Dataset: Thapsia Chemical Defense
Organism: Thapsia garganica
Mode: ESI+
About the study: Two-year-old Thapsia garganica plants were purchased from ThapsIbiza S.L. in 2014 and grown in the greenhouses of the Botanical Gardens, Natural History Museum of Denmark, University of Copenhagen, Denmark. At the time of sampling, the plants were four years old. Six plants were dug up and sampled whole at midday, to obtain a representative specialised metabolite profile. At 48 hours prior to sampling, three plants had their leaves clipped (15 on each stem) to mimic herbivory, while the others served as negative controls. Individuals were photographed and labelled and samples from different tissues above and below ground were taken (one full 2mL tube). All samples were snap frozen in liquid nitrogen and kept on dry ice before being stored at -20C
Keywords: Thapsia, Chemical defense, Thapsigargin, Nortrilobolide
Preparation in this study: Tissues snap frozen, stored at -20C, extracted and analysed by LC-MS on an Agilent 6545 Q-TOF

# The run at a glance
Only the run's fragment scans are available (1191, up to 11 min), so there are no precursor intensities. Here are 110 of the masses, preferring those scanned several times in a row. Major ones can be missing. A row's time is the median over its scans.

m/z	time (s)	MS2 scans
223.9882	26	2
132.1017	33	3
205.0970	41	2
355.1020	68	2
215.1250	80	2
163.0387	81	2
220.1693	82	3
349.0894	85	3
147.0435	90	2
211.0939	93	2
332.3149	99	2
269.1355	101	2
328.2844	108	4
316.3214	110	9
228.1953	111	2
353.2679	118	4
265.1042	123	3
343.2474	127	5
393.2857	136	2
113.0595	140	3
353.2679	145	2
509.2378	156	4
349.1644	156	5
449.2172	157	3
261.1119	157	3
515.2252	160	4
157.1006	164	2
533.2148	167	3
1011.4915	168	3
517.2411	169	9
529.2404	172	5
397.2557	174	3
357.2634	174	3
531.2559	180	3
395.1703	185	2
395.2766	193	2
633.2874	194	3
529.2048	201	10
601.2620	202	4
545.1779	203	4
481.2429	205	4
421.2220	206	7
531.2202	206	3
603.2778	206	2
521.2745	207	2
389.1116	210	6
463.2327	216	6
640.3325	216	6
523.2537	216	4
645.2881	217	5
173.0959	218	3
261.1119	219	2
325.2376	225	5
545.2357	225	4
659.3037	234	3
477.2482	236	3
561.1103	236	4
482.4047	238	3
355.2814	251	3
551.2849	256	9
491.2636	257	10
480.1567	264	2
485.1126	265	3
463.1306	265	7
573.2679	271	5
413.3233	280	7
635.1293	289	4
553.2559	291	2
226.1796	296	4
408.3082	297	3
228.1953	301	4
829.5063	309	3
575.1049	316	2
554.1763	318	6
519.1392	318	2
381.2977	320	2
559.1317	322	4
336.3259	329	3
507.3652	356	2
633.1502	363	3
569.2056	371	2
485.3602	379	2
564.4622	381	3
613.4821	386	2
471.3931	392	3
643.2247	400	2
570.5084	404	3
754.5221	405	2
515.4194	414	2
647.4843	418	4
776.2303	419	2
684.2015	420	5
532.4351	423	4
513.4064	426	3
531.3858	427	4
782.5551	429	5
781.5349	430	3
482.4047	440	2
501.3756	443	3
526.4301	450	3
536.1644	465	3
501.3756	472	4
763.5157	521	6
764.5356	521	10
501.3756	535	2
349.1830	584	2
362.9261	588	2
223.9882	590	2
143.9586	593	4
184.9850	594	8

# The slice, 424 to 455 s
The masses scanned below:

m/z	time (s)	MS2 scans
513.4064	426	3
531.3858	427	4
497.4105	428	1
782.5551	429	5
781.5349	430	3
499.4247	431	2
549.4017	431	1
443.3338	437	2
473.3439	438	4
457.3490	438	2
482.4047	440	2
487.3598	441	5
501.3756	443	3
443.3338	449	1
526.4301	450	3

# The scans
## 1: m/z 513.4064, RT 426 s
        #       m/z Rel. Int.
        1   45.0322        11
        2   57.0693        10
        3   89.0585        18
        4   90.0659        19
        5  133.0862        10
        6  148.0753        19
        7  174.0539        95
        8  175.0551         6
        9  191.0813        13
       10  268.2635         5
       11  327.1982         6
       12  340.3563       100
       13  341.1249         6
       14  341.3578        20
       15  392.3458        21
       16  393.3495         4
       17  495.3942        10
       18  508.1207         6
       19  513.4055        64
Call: C32H53N2O3+; most likely C32H52N2O3 as [M+H]+. No structure assigned.
Peaks:
  513.4055 = C32H53N2O3+ precursor
  495.3942 = C32H51N2O2+ (loss of H2O)
  340.3563 = C22H46NO+ (loss of C10H7NO2)
  268.2635 = C17H34NO+
  191.0813 = C10H11N2O2+
  174.0539 = C10H8NO2+
  148.0753 = C9H10NO+
  57.0693 = C4H9+
  45.0322 = C2H5O+

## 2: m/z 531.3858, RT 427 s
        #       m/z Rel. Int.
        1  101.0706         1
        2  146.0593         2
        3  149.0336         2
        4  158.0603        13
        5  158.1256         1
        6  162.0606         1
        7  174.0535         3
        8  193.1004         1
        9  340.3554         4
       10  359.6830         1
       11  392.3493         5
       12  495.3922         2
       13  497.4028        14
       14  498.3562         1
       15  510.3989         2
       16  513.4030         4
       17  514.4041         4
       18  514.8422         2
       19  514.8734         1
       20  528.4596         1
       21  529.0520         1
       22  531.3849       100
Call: Best ion formula, uncertain: C27H56NaO8+. Another ion of the same compound would help confirm this.

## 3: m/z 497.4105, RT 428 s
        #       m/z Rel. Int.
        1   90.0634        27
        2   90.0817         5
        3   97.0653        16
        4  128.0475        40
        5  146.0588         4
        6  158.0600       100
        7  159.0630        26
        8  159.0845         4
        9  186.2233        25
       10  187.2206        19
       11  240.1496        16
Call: Ion formula C32H53N2O2+; adduct and structure open. This scan alone may not settle the call.

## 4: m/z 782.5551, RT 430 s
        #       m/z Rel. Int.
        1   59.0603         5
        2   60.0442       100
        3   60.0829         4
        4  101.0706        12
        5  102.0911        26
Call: Fragments with one fitting formula: 101.0706 C4H9N2O+, 60.0442 C2H6NO+. Formula: undetermined. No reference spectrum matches.

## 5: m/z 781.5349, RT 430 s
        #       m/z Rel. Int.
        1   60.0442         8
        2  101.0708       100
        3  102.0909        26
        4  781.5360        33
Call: Fragments with one fitting formula: 101.0708 C4H9N2O+, 60.0442 C2H6NO+. Formula: undetermined. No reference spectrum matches.

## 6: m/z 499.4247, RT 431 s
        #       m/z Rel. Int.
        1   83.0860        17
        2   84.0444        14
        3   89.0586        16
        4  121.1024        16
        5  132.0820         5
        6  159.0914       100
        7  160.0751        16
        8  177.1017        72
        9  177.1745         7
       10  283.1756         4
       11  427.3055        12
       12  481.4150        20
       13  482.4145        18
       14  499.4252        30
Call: Tentatively N-behenoyl-5-hydroxytryptamide, CCCCCCCCCCCCCCCCCCCCCC(=O)NCCc1c[nH]c2ccc(O)cc12 or a related isomer (C32H54N2O2, [M+H]+). Class: Indoles and derivatives.
Peaks:
  499.4252 = C32H55N2O2+ precursor
  481.4150 = C32H53N2O+ (loss of H2O)
  177.1017 = C10H13N2O+
  160.0751 = C10H10NO+
  159.0914 = C10H11N2+
  84.0444 = C4H6NO+
  83.0860 = C6H11+
Structure candidates for C32H54N2O2 [M+H]+, most likely first:
  0.23 N-behenoyl-5-hydroxytryptamide, CCCCCCCCCCCCCCCCCCCCCC(=O)NCCc1c[nH]c2ccc(O)cc12
  0.77 something else

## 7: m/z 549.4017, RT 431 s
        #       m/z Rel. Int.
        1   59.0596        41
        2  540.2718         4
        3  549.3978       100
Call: Best ion formula, uncertain: C33H54N2NaO3+. Another ion of the same compound would help confirm this.
Peaks:
  549.3978 = C33H54N2NaO3+ precursor
  59.0596 = C2H7N2+

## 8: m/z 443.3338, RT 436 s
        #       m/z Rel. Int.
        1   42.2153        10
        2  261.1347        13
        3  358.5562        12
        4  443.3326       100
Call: Best ion formula, uncertain: C23H48NaO6+. This scan alone may not settle the call.

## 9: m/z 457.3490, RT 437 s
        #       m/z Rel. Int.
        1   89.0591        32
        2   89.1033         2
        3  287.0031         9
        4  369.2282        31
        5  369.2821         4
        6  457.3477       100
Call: Best ion formula, uncertain: C24H50NaO6+. This scan alone may not settle the call.

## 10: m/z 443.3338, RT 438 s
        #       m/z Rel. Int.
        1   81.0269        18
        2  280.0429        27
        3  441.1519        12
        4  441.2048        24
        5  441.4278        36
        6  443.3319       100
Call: Best ion formula, uncertain: C23H48NaO6+. This scan alone may not settle the call.

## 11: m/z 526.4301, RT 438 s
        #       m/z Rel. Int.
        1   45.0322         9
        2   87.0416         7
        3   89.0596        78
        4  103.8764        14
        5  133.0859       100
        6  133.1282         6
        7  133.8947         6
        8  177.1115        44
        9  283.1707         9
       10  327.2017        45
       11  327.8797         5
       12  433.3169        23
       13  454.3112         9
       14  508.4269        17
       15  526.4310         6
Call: C27H60NO8+; most likely C27H56O8 as [M+NH4]+. No structure assigned. This scan alone may not settle the call.
Peaks:
  526.4310 = C27H60NO8+ precursor
  327.2017 = C14H31O8+ (loss of C13H29N)
  45.0322 = C2H5O+
Structure candidates for C27H56O8 [M+NH4]+, most likely first:
  0.10 CCCCCCCCCCCCCOCCOCCOCCOCCOCCOCCOCCO
  0.09 CCCCCCCCCCCC(C)OCCOCCOCCOCCOCCOCCOCCO (in silico)
  0.04 CC(C)CCCCCCCCCCOCCOCCOCCOCCOCCOCCOCCO
  0.04 CCCCC(CCCC)(CCCC)OCCOCCOCCOCCOCCOCCOCCO
  0.73 something else

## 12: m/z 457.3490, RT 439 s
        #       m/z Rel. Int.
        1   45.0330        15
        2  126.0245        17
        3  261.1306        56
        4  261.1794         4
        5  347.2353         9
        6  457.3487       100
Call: C24H50NaO6+; most likely C24H50O6 as [M+Na]+. No structure assigned. This scan alone may not settle the call.
Peaks:
  457.3487 = C24H50NaO6+ precursor
  261.1306 = C10H22NaO6+ (loss of C14H28)
  45.0330 = C2H5O+
Structure candidates for C24H50O6 [M+Na]+, most likely first:
  0.34 CCCCCCCCCCCCCCOCCOCCOCCOCCOCCO
  0.66 something else

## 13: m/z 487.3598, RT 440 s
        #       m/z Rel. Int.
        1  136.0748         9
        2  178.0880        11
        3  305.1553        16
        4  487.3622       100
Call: Best ion formula, uncertain: C25H52NaO7+. This scan alone may not settle the call.

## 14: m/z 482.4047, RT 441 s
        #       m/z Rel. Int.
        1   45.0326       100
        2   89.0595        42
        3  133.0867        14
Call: Best ion formula, uncertain: C25H56NO7+.
Peaks:
  45.0326 = C2H5O+
Structure candidates for C25H52O7 [M+NH4]+, most likely first:
  0.48 CCCCCCCCCCCCCOCCOCCOCCOCCOCCOCCO
  0.52 something else

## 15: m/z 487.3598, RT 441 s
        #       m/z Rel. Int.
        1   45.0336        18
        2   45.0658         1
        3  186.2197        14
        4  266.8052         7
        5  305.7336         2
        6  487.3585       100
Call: Best ion formula, uncertain: C25H52NaO7+. This scan alone may not settle the call.

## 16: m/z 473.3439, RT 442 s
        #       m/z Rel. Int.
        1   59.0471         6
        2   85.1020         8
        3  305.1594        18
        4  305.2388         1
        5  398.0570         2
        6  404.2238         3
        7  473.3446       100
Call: Best ion formula, uncertain: C24H50NaO7+. This scan alone may not settle the call.

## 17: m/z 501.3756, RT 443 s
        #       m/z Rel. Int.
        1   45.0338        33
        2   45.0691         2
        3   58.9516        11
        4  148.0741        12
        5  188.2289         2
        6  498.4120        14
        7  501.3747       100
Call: Best ion formula, uncertain: C26H54NaO7+. This scan alone may not settle the call.

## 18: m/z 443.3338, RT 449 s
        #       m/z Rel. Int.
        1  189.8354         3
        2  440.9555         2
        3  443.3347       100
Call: Best ion formula, uncertain: C23H48NaO6+. This scan alone may not settle the call.

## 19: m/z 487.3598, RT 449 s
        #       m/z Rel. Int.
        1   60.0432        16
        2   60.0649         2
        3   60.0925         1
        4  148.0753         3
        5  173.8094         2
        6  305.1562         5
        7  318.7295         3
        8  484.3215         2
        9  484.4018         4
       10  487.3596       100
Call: Best ion formula, uncertain: C25H52NaO7+. This scan alone may not settle the call.

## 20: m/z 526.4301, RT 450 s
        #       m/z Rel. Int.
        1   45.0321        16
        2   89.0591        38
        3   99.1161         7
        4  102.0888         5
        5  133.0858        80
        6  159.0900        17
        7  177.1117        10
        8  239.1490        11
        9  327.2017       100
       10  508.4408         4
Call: C27H60NO8+; most likely C27H56O8 as [M+NH4]+. No structure assigned. Class: Organooxygen compounds.
Peaks:
  327.2017 = C14H31O8+ (loss of C13H29N)
  239.1490 = C10H23O6+
  99.1161 = C7H15+
Structure candidates for C27H56O8 [M+NH4]+, most likely first:
  0.26 CCCCCCCCCCCCCOCCOCCOCCOCCOCCOCCOCCO
  0.06 CCCCCCCCCCCC(C)OCCOCCOCCOCCOCCOCCOCCO (in silico)
  0.68 something else

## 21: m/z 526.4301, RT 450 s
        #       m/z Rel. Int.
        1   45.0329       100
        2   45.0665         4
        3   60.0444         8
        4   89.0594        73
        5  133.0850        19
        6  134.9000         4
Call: Best ion formula, uncertain: C27H60NO8+. This scan alone may not settle the call.
Peaks:
  45.0329 = C2H5O+
Structure candidates for C27H56O8 [M+NH4]+, most likely first:
  0.11 CCCCCCCCCCCCCOCCOCCOCCOCCOCCOCCOCCO
  0.03 CCCCCCCCCCCC(C)OCCOCCOCCOCCOCCOCCOCCO (in silico)
  0.03 CC(C)CCCCCCCCCCOCCOCCOCCOCCOCCOCCOCCO
  0.83 something else

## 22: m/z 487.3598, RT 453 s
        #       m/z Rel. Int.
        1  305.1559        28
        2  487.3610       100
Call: C25H52NaO7+; most likely C25H52O7 as [M+Na]+. No structure assigned. Class: Organooxygen compounds.
Peaks:
  487.3610 = C25H52NaO7+ precursor
  305.1559 = C12H26NaO7+ (loss of C13H26)
Structure candidates for C25H52O7 [M+Na]+, most likely first:
  0.17 CCCCCCCCCCCCCOCCOCCOCCOCCOCCOCCO
  0.03 CC(C)CCCCCCCCCCOCCOCCOCCOCCOCCOCCO
  0.80 something else

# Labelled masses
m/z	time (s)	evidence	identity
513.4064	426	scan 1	probably C32H52N2O3 [M+H]+
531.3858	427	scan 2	tentatively C27H56NaO8+
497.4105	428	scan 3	probably C32H53N2O2+
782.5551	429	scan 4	not assigned
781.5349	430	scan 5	not assigned
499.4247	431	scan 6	tentatively N-behenoyl-5-hydroxytryptamide or an isomer, C32H54N2O2 [M+H]+
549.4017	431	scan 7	tentatively C33H54N2NaO3+
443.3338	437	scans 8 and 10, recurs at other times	tentatively C23H48NaO6+ (perhaps background, or a peak's tail)
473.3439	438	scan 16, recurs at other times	tentatively C24H50NaO7+ (perhaps background, or a peak's tail)
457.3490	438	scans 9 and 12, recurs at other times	probably C24H50O6 [M+Na]+ (perhaps background, or a peak's tail)
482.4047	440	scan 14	tentatively C25H56NO7+
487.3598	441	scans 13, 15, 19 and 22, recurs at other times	probably C25H52O7 [M+Na]+ (perhaps background, or a peak's tail)
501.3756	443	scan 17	tentatively C26H54NaO7+
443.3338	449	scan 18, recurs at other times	tentatively C23H48NaO6+ (perhaps background, or a peak's tail)
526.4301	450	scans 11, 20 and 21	probably C27H56O8 [M+NH4]+